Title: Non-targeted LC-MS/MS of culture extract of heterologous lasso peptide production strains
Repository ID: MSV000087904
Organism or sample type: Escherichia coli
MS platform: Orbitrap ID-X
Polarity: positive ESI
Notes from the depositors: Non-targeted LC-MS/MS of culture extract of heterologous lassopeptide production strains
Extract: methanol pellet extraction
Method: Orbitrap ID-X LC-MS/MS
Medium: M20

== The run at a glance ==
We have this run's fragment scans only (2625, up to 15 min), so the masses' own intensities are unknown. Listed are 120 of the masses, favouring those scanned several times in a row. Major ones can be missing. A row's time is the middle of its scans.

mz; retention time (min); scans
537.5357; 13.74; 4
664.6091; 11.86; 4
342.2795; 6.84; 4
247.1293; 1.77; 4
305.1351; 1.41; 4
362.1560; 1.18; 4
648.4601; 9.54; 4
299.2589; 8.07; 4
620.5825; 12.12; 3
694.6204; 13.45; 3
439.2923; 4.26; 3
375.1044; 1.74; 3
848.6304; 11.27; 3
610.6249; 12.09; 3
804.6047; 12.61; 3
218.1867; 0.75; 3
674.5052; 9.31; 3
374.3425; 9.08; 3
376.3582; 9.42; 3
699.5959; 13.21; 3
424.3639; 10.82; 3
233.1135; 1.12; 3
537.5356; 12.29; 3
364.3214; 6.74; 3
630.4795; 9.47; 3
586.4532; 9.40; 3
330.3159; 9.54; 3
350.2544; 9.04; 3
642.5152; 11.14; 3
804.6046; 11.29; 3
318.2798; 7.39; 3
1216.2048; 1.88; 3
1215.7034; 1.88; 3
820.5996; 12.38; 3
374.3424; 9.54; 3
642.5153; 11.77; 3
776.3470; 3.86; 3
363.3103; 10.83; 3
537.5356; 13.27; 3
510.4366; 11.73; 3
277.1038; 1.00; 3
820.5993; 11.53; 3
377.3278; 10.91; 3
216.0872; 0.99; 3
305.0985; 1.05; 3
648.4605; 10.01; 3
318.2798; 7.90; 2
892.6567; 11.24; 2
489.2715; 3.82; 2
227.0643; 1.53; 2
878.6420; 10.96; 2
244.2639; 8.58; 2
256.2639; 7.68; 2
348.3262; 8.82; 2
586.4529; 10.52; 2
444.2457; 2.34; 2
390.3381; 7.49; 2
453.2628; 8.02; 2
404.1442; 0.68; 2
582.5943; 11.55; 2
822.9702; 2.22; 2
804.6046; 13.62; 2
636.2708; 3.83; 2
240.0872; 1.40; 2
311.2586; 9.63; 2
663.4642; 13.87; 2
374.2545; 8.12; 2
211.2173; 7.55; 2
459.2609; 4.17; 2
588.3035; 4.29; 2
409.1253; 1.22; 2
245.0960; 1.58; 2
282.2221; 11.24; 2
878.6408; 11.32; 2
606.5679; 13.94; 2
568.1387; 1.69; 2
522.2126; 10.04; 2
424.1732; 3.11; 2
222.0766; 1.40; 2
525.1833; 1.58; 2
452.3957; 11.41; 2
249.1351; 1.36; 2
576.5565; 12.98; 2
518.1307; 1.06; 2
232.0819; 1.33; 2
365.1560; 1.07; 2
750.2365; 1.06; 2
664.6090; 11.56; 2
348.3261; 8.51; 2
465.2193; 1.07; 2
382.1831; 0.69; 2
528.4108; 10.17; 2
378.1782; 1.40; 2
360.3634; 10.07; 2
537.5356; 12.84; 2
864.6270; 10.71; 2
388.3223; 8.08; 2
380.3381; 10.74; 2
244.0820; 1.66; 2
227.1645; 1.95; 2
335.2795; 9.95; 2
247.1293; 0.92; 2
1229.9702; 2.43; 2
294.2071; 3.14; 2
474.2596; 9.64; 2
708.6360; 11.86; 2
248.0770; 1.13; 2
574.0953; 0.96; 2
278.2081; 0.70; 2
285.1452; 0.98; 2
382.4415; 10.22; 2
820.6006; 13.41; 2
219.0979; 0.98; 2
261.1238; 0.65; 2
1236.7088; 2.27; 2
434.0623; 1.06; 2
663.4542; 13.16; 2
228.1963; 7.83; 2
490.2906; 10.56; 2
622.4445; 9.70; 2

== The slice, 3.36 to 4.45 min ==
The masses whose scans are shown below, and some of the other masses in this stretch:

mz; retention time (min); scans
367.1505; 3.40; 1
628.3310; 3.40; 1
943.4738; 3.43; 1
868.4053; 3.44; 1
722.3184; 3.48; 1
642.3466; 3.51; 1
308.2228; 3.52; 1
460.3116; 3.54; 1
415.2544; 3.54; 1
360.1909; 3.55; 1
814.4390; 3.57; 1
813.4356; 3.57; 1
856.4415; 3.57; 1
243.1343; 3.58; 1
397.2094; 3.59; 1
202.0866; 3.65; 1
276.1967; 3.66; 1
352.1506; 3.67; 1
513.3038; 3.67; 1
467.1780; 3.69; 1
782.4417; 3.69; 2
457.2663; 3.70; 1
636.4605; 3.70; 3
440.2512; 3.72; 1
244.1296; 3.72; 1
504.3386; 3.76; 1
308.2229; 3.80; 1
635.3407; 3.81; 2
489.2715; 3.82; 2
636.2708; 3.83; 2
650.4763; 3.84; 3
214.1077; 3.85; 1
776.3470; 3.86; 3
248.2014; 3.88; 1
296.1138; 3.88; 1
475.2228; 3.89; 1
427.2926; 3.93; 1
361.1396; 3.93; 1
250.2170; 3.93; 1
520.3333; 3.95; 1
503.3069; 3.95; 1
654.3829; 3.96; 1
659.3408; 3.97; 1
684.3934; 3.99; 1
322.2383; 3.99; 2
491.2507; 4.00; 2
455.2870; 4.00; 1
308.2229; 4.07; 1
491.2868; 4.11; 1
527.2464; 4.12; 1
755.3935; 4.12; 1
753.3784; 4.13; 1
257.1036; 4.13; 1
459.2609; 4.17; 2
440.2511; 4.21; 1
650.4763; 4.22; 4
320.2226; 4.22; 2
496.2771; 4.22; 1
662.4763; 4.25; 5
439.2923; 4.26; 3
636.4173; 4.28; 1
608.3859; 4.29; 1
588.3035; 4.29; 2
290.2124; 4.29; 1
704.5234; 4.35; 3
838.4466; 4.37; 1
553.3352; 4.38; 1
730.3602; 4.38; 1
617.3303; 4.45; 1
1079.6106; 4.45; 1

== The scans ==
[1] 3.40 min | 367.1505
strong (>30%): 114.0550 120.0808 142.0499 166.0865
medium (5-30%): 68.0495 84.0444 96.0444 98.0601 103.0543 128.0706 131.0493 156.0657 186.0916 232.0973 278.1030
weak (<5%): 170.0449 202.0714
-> C17H23N2O7+; most likely C17H22N2O7 as [M+H]+. No structure assigned. Estimated probability 0.96.
Possible structures for C17H22N2O7 [M+H]+ (probability):
- COCC(=O)NC(CCC(=O)NC(Cc1ccccc1)C(=O)O)C(=O)O (in silico) (13%)
- other (87%)
Assigned peaks:
- m/z 68.0495 C4H6N+
- m/z 84.0444 C4H6NO+
- m/z 96.0444 C5H6NO+
- m/z 98.0601 C5H8NO+
- m/z 103.0543 C8H7+
- m/z 114.0550 C5H8NO2+
- m/z 120.0808 C8H10N+
- m/z 128.0706 C6H10NO2+
- m/z 131.0493 C9H7O+
- m/z 142.0499 C6H8NO3+
- m/z 156.0657 C7H10NO3+
- m/z 166.0865 C9H12NO2+
- m/z 186.0916 C12H12NO+
- m/z 232.0973 C13H14NO3+
- m/z 278.1030 C14H16NO5+ (C3H7NO2 lost)

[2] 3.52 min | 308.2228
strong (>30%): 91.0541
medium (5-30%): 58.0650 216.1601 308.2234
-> Ion formula probably C18H30NO3+. Estimated probability 0.80.
Assigned peaks:
- m/z 58.0650 C3H8N+
- m/z 91.0541 C7H7+
- m/z 216.1601 C11H22NO3+ (C7H8 lost)
- m/z 308.2234 C18H30NO3+ (precursor)

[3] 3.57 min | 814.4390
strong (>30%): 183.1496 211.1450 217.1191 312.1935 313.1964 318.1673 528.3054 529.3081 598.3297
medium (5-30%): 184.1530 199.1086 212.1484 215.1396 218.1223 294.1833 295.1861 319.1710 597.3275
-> C36H61N8O13+; most likely C36H60N8O13 as [M+H]+. No structure assigned. What was isolated is the M+1 isotope of that ion. Estimated probability 0.87.

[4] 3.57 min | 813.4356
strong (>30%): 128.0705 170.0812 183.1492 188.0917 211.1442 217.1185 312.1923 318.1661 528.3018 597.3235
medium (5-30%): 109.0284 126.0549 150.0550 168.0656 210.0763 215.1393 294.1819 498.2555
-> C36H61N8O13+; most likely C36H60N8O13 as [M+H]+. No structure assigned. Estimated probability 0.90.
Assigned peaks:
- m/z 109.0284 C6H5O2+
- m/z 126.0549 C6H8NO2+
- m/z 128.0705 C6H10NO2+
- m/z 150.0550 C8H8NO2+
- m/z 168.0656 C8H10NO3+
- m/z 170.0812 C8H12NO3+
- m/z 183.1492 C10H19N2O+
- m/z 188.0917 C8H14NO4+
- m/z 211.1442 C11H19N2O2+
- m/z 215.1393 C10H19N2O3+
- m/z 294.1819 C15H24N3O3+

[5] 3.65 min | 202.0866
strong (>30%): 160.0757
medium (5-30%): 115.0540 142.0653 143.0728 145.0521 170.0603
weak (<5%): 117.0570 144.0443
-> Composition C12H12NO2+; not identified further. Estimated probability 1.00. Likely class: Indoles and derivatives.
Assigned peaks:
- m/z 115.0540 C9H7+ (C3H5NO2 lost)
- m/z 142.0653 C10H8N+ (C2H4O2 lost)
- m/z 143.0728 C10H9N+•
- m/z 144.0443 C9H6NO+ (C3H6O lost)
- m/z 145.0521 C9H7NO+•
- m/z 160.0757 C10H10NO+ (C2H2O lost)
- m/z 170.0603 C11H8NO+ (CH4O lost)

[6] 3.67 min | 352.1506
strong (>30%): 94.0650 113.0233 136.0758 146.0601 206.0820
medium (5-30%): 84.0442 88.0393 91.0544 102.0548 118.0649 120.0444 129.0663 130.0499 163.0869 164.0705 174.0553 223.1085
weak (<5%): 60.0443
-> Ion formula probably C16H22N3O6+. Estimated probability 0.81.
Assigned peaks:
- m/z 60.0443 C2H6NO+
- m/z 84.0442 C4H6NO+
- m/z 88.0393 C3H6NO2+
- m/z 91.0544 C7H7+
- m/z 94.0650 C6H8N+
- m/z 102.0548 C4H8NO2+
- m/z 113.0233 C5H5O3+
- m/z 118.0649 C8H8N+
- m/z 120.0444 C7H6NO+
- m/z 129.0663 C5H9N2O2+
- m/z 130.0499 C5H8NO3+
- m/z 136.0758 C8H10NO+
- m/z 146.0601 C9H8NO+
- m/z 163.0869 C9H11N2O+
- m/z 164.0705 C9H10NO2+
- m/z 174.0553 C10H8NO2+

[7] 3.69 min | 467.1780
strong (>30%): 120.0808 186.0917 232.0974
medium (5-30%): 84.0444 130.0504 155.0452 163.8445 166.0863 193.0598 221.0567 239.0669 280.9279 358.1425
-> C20H27N4O9+; most likely C20H26N4O9 as [M+H]+. No structure assigned. Estimated probability 0.93.
Assigned peaks:
- m/z 84.0444 C4H6NO+
- m/z 120.0808 C8H10N+
- m/z 130.0504 C5H8NO3+
- m/z 155.0452 C6H7N2O3+
- m/z 166.0863 C9H12NO2+
- m/z 186.0917 C12H12NO+
- m/z 193.0598 C9H9N2O3+
- m/z 232.0974 C13H14NO3+
- m/z 239.0669 C10H11N2O5+

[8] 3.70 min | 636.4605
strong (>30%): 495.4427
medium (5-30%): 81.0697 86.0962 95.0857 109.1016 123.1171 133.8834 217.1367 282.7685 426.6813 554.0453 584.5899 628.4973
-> PE 28:0, C33H66NO8P, [M+H]+; phosphatidylethanolamine by its class-specific fragments. Sum composition; the individual chains are not resolved.
Assigned peaks:
- m/z 81.0697 C6H9+
- m/z 95.0857 C7H11+
- m/z 109.1016 C8H13+
- m/z 123.1171 C9H15+

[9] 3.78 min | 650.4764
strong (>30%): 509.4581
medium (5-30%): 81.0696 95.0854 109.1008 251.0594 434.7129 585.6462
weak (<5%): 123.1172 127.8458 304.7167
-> PE 29:0, C34H68NO8P, [M+H]+; phosphatidylethanolamine by its class-specific fragments. Sum composition; the individual chains are not resolved.
Assigned peaks:
- m/z 81.0696 C6H9+
- m/z 95.0854 C7H11+
- m/z 109.1008 C8H13+
- m/z 123.1172 C9H15+

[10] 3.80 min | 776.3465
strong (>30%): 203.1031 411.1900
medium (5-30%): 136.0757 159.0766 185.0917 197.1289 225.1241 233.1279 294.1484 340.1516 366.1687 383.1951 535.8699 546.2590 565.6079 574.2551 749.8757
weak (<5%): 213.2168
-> C35H50N7O13+; most likely C35H49N7O13 as [M+H]+. No structure assigned. Estimated probability 0.96. Likely class: Polypeptides.
Assigned peaks:
- m/z 136.0757 C8H10NO+
- m/z 159.0766 C6H11N2O3+
- m/z 185.0917 C8H13N2O3+
- m/z 197.1289 C10H17N2O2+
- m/z 225.1241 C11H17N2O3+
- m/z 233.1279 C13H17N2O2+
- m/z 294.1484 C19H20NO2+
- m/z 340.1516 C16H18N7O2+
- m/z 366.1687 C22H24NO4+
- m/z 411.1900 C23H27N2O5+
- m/z 574.2551 C32H36N3O7+

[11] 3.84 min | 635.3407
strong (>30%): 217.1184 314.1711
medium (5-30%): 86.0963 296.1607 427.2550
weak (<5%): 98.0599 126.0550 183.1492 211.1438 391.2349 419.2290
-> C30H47N6O9+; most likely C30H46N6O9 as [M+H]+. No structure assigned. Estimated probability 0.94. Likely class: Polypeptides.
Possible structures for C30H46N6O9 [M+H]+ (probability):
- CC(C)CC(NC(=O)C1CCCN1C(=O)C1CCC(=O)N1)C(=O)N1CCCC1C(=O)N1CCCC1C(=O)NC(C(=O)O)C(C)O (in silico) (13%)
- CCC(C)C(NC(=O)C1CCCN1C(=O)C1CCC(=O)N1)C(=O)N1CCCC1C(=O)N1CCCC1C(=O)NC(C(=O)O)C(C)O (in silico) (3%)
- other (84%)
Assigned peaks:
- m/z 86.0963 C5H12N+
- m/z 183.1492 C10H19N2O+
- m/z 296.1607 C14H22N3O4+
- m/z 314.1711 C14H24N3O5+
- m/z 419.2290 C21H31N4O5+
- m/z 427.2550 C20H35N4O6+

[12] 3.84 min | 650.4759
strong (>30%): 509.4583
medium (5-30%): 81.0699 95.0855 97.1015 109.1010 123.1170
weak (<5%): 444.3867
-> Fragments are those of a phosphatidylethanolamine. Mass fits PE 29:0, C34H68NO8P, as [M+H]+. Sum composition; the individual chains are not resolved.
Assigned peaks:
- m/z 81.0699 C6H9+
- m/z 95.0855 C7H11+
- m/z 97.1015 C7H13+
- m/z 109.1010 C8H13+
- m/z 123.1170 C9H15+

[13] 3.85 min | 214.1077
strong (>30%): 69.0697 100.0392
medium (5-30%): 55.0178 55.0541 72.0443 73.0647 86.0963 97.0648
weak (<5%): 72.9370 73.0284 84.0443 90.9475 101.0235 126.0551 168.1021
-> Likely 2-(3-carboxypropanoylamino)-3-methylpentanoic acid, CCC(C)C(NC(=O)CCC(=O)O)C(=O)O or a close isomer (C10H17NO5, [M+H-H2O]+). Estimated probability 0.84. Likely class: Carboxylic acids and derivatives.
Assigned peaks:
- m/z 55.0178 C3H3O+
- m/z 55.0541 C4H7+
- m/z 69.0697 C5H9+
- m/z 72.0443 C3H6NO+
- m/z 73.0284 C3H5O2+
- m/z 73.0647 C4H9O+
- m/z 84.0443 C4H6NO+
- m/z 86.0963 C5H12N+
- m/z 97.0648 C6H9O+
- m/z 100.0392 C4H6NO2+
- m/z 126.0551 C6H8NO2+ (C4H8O2 lost)
- m/z 168.1021 C9H14NO2+ (CH2O2 lost)

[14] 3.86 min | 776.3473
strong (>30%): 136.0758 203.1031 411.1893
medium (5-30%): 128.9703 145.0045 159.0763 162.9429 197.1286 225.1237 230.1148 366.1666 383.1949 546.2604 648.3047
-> C35H50N7O13+; most likely C35H49N7O13 as [M+H]+. No structure assigned. Estimated probability 0.94. Likely class: Polypeptides.
Assigned peaks:
- m/z 136.0758 C8H10NO+
- m/z 159.0763 C6H11N2O3+
- m/z 197.1286 C10H17N2O2+
- m/z 225.1237 C11H17N2O3+
- m/z 230.1148 C10H12N7+
- m/z 648.3047 C34H42N5O8+

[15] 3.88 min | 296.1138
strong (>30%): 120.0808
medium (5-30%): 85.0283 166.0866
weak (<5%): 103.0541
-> C14H18NO6+; most likely C14H17NO6 as [M+H]+. No structure assigned. Estimated probability 0.99. Likely class: Carboxylic acids and derivatives.
Possible structures for C14H17NO6 [M+H]+ (probability):
- O=C(CCC(O)C(=O)O)NC(Cc1ccccc1)C(=O)O (in silico) (20%)
- 2-[[(1R)-1-carboxy-2-phenylethyl]amino]pentanedioic acid, O=C(O)CCC(NC(Cc1ccccc1)C(=O)O)C(=O)O (3%)
- other (77%)
Assigned peaks:
- m/z 85.0283 C4H5O2+
- m/z 120.0808 C8H10N+
- m/z 166.0866 C9H12NO2+

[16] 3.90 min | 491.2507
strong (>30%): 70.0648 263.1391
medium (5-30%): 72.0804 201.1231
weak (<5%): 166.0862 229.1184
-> Composition C24H35N4O7+; not identified further. Estimated probability 1.00. Likely class: Carboxylic acids and derivatives.
Assigned peaks:
- m/z 70.0648 C4H8N+
- m/z 72.0804 C4H10N+
- m/z 201.1231 C9H17N2O3+
- m/z 229.1184 C10H17N2O4+
- m/z 263.1391 C14H19N2O3+

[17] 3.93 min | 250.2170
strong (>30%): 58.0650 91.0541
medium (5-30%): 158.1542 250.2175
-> C16H28NO+; most likely C16H27NO as [M+H]+. No structure assigned. Estimated probability 0.90.
Assigned peaks:
- m/z 58.0650 C3H8N+
- m/z 91.0541 C7H7+
- m/z 158.1542 C9H20NO+ (C7H8 lost)
- m/z 250.2175 C16H28NO+ (precursor)

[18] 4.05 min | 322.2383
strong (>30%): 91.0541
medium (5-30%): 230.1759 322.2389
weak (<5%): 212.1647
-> Composition C19H32NO3+; not identified further. Estimated probability 1.00.
Assigned peaks:
- m/z 91.0541 C7H7+
- m/z 322.2389 C19H32NO3+ (precursor)

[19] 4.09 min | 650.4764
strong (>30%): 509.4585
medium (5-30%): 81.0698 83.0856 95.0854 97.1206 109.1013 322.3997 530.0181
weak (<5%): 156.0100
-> phosphatidylethanolamine; PE 29:0; C34H68NO8P; [M+H]+. Sum composition; the individual chains are not resolved.
Assigned peaks:
- m/z 81.0698 C6H9+
- m/z 83.0856 C6H11+
- m/z 95.0854 C7H11+
- m/z 109.1013 C8H13+

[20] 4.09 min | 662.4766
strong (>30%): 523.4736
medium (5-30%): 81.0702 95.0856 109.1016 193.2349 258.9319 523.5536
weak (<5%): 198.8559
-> Composition C35H69NO8P+; not identified further. Estimated probability 0.95.
Assigned peaks:
- m/z 81.0702 C6H9+
- m/z 95.0856 C7H11+
- m/z 109.1016 C8H13+
- m/z 523.4736 C33H63O4+

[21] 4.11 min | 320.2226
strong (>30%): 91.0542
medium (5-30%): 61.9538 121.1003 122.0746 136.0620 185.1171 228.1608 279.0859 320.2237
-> Composition C19H30NO3+; not identified further. Estimated probability 1.00.
Assigned peaks:
- m/z 91.0542 C7H7+
- m/z 121.1003 C9H13+
- m/z 185.1171 C10H17O3+
- m/z 320.2237 C19H30NO3+ (precursor)

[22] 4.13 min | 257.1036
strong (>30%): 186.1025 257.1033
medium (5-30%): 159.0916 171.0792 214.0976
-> C13H13N4O2+; most likely C13H12N4O2 as [M+H]+. No structure assigned. Estimated probability 0.99. Likely class: Pteridines and derivatives.
Possible structures for C13H12N4O2 [M+H]+ (probability):
- Lumiflavin, Cc1cc2nc3c(O)nc(=O)nc-3n(C)c2cc1C (61%)
- other (39%)
Assigned peaks:
- m/z 159.0916 C10H11N2+ (C3H2N2O2 lost)
- m/z 186.1025 C11H12N3+ (C2HNO2 lost)
- m/z 214.0976 C12H12N3O+ (HNCO lost)
- m/z 257.1033 C13H13N4O2+ (precursor)

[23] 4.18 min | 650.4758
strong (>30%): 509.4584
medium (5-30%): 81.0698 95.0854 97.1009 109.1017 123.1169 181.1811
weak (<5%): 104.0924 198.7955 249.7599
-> Level 3: PE 29:0 | C34H68NO8P | [M+H]+. Only the total of carbons and double bonds is known.
Assigned peaks:
- m/z 81.0698 C6H9+
- m/z 95.0854 C7H11+
- m/z 97.1009 C7H13+
- m/z 109.1017 C8H13+
- m/z 123.1169 C9H15+

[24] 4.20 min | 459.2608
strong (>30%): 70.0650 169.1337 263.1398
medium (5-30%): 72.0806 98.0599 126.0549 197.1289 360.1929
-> C24H35N4O5+; most likely C24H34N4O5 as [M+H]+. No structure assigned. Estimated probability 0.98.
Possible structures for C24H34N4O5 [M+H]+ (probability):
- CC(C)C(N)C(=O)N1CCCC1C(=O)N1CCCC1C(=O)NC(Cc1ccccc1)C(=O)O (in silico) (22%)
- other (78%)
Assigned peaks:
- m/z 70.0650 C4H8N+
- m/z 72.0806 C4H10N+
- m/z 98.0599 C5H8NO+
- m/z 126.0549 C6H8NO2+
- m/z 169.1337 C9H17N2O+
- m/z 197.1289 C10H17N2O2+
- m/z 263.1398 C14H19N2O3+

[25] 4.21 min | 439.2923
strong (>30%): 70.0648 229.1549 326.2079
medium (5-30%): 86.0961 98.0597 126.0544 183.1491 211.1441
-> C22H39N4O5+; most likely C22H38N4O5 as [M+H]+. No structure assigned. Estimated probability 1.00. Likely class: Polypeptides.
Possible structures for C22H38N4O5 [M+H]+ (probability):
- CC(C)CC(N)C(=O)N1CCCC1C(=O)N1CCCC1C(=O)NC(CC(C)C)C(=O)O (4%)
- CCC(C)C(NC(=O)C1CCCN1C(=O)C1CCCN1C(=O)C(N)CC(C)C)C(=O)O (in silico) (4%)
- CCC(C)C(N)C(=O)N1CCCC1C(=O)N1CCCC1C(=O)NC(C(=O)O)C(C)CC (in silico) (3%)
- CCC(C)C(N)C(=O)N1CCCC1C(=O)N1CCCC1C(=O)NC(CC(C)C)C(=O)O (in silico) (3%)
- other (86%)
Assigned peaks:
- m/z 70.0648 C4H8N+
- m/z 86.0961 C5H12N+
- m/z 98.0597 C5H8NO+
- m/z 126.0544 C6H8NO2+
- m/z 183.1491 C10H19N2O+
- m/z 211.1441 C11H19N2O2+
- m/z 229.1549 C11H21N2O3+
- m/z 326.2079 C16H28N3O4+

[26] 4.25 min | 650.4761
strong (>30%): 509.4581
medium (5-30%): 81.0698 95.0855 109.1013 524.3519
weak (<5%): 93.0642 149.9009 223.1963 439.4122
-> Lipid: PE 29:0 (C34H68NO8P, [M+H]+).
Assigned peaks:
- m/z 81.0698 C6H9+
- m/z 95.0855 C7H11+
- m/z 109.1013 C8H13+

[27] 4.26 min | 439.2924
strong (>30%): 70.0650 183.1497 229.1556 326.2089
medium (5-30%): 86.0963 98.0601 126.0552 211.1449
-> C22H39N4O5+; most likely C22H38N4O5 as [M+H]+. No structure assigned. Estimated probability 1.00. Likely class: Polypeptides.
Possible structures for C22H38N4O5 [M+H]+ (probability):
- CC(C)CC(N)C(=O)N1CCCC1C(=O)N1CCCC1C(=O)NC(CC(C)C)C(=O)O (4%)
- CCC(C)C(NC(=O)C1CCCN1C(=O)C1CCCN1C(=O)C(N)CC(C)C)C(=O)O (in silico) (4%)
- CCC(C)C(N)C(=O)N1CCCC1C(=O)N1CCCC1C(=O)NC(C(=O)O)C(C)CC (in silico) (3%)
- CCC(C)C(N)C(=O)N1CCCC1C(=O)N1CCCC1C(=O)NC(CC(C)C)C(=O)O (in silico) (3%)
- other (86%)
Assigned peaks:
- m/z 70.0650 C4H8N+
- m/z 86.0963 C5H12N+
- m/z 98.0601 C5H8NO+
- m/z 126.0552 C6H8NO2+
- m/z 183.1497 C10H19N2O+
- m/z 211.1449 C11H19N2O2+

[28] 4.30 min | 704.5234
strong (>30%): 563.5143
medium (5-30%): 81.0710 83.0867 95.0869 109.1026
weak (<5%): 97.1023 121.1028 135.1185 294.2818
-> Composition C38H75NO8P+; not identified further. Estimated probability 0.91. Likely class: Glycerophospholipids.
Assigned peaks:
- m/z 563.5143 C33H72O4P+

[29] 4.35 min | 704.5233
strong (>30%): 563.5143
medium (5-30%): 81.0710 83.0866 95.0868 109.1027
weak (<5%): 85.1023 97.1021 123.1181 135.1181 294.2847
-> Composition C38H75NO8P+; not identified further. Estimated probability 0.91. Likely class: Glycerophospholipids.
Assigned peaks:
- m/z 563.5143 C33H72O4P+

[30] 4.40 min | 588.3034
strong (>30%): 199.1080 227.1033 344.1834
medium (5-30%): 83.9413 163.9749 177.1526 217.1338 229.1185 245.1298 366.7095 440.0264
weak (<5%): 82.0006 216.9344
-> C29H42N5O8+; most likely C29H41N5O8 as [M+H]+. No structure assigned. Estimated probability 0.95. Likely class: Polypeptides.
Possible structures for C29H41N5O8 [M+H]+ (probability):
- CC(C)C(NC(=O)C(CCC(=O)O)NC(=O)C1CCCN1C(=O)C(Cc1ccccc1)NC(=O)C1CCCN1)C(=O)O (in silico) (18%)
- CC(C)C(NC(=O)C(CCC(=O)O)NC(=O)C1CCCN1C(=O)C1CCCN1C(=O)C(N)Cc1ccccc1)C(=O)O (in silico) (3%)
- other (79%)
Assigned peaks:
- m/z 199.1080 C9H15N2O3+
- m/z 217.1338 C13H17N2O+
- m/z 227.1033 C10H15N2O4+
- m/z 229.1185 C10H17N2O4+

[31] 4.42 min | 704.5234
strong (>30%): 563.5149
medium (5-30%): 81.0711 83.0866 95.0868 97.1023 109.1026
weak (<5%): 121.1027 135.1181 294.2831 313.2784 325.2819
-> Composition C38H75NO8P+; not identified further. Estimated probability 0.91. Likely class: Glycerophospholipids.
Assigned peaks:
- m/z 563.5149 C33H72O4P+

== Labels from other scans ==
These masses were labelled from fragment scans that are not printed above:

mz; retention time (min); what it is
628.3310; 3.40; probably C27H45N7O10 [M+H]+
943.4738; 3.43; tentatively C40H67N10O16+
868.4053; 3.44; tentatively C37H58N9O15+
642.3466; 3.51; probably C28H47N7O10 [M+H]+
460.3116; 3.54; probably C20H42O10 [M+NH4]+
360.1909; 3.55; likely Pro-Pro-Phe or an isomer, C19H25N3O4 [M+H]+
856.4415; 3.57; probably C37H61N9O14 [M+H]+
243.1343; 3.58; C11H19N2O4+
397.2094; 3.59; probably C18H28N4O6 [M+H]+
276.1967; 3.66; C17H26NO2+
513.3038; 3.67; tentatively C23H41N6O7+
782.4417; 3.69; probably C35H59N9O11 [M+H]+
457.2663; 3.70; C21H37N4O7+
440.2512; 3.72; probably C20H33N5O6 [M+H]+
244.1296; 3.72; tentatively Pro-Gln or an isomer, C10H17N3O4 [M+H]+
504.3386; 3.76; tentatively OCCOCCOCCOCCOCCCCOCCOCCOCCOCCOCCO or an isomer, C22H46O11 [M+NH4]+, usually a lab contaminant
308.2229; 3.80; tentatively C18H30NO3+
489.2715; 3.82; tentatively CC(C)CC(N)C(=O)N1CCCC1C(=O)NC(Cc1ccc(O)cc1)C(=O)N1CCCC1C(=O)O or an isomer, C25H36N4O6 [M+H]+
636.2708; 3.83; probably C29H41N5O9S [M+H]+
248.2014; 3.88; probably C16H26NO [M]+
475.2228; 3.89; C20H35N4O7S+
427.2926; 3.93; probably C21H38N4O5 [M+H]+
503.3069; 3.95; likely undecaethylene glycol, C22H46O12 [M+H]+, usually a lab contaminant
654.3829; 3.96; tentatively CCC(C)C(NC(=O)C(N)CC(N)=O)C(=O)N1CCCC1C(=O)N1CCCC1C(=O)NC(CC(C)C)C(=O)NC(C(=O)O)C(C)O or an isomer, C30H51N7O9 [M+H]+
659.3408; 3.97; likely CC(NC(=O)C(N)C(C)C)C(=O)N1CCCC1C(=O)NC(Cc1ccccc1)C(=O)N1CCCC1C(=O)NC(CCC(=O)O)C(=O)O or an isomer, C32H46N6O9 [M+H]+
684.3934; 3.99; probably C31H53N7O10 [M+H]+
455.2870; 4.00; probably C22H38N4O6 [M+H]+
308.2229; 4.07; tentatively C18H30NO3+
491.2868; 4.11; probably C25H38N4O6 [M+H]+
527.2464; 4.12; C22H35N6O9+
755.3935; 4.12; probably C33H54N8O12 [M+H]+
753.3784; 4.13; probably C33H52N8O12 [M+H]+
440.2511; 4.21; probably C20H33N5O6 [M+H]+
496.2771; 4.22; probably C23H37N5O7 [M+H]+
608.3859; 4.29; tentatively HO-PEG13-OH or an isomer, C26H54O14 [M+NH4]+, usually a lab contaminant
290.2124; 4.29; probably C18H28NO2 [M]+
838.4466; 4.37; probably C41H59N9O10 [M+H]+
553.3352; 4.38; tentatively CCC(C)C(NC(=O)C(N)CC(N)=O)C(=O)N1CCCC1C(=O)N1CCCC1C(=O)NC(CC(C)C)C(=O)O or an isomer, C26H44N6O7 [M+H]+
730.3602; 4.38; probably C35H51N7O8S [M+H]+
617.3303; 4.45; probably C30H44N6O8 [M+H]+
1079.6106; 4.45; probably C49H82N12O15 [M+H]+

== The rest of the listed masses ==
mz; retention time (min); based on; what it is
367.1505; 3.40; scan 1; probably C17H22N2O7 [M+H]+
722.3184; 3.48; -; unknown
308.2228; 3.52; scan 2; tentatively C18H30NO3+
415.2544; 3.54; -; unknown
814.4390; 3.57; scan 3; perhaps an isotope peak of C36H61N8O13+
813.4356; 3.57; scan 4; probably C36H60N8O13 [M+H]+
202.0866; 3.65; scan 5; C12H12NO2+
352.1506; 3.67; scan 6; tentatively C16H22N3O6+
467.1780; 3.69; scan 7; probably C20H26N4O9 [M+H]+
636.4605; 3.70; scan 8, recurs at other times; PE 28:0, C33H66NO8P [M+H]+ (perhaps background, or a peak's tail)
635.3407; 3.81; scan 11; probably C30H46N6O9 [M+H]+
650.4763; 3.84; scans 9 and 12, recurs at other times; PE 29:0, C34H68NO8P [M+H]+ (perhaps background, or a peak's tail)
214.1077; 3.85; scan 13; likely 2-(3-carboxypropanoylamino)-3-methylpentanoic acid or an isomer, C10H17NO5 [M+H-H2O]+
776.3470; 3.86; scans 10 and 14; probably C35H49N7O13 [M+H]+
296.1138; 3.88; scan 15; probably C14H17NO6 [M+H]+
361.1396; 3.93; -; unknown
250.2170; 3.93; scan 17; probably C16H27NO [M+H]+
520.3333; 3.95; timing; probably [M+NH4]+ of the molecule that gives 503.3069 (likely undecaethylene glycol), usually a lab contaminant
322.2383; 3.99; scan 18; C19H32NO3+
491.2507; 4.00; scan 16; C24H35N4O7+
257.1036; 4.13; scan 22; probably C13H12N4O2 [M+H]+
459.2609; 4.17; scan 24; probably C24H34N4O5 [M+H]+
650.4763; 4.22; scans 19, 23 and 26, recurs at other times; PE 29:0, C34H68NO8P [M+H]+ (perhaps background, or a peak's tail)
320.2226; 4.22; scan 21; C19H30NO3+
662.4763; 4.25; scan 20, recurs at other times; C35H69NO8P+ (perhaps background, or a peak's tail)
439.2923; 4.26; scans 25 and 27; probably C22H38N4O5 [M+H]+
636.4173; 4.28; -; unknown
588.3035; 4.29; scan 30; probably C29H41N5O8 [M+H]+
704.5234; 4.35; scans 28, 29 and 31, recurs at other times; C38H75NO8P+ (perhaps background, or a peak's tail)

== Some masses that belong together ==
- At 3.95 min, 2 masses probably come from one molecule, likely undecaethylene glycol (C22H46O12), usually a lab contaminant: 503.3069 [M+H]+ and 520.3333 [M+NH4]+.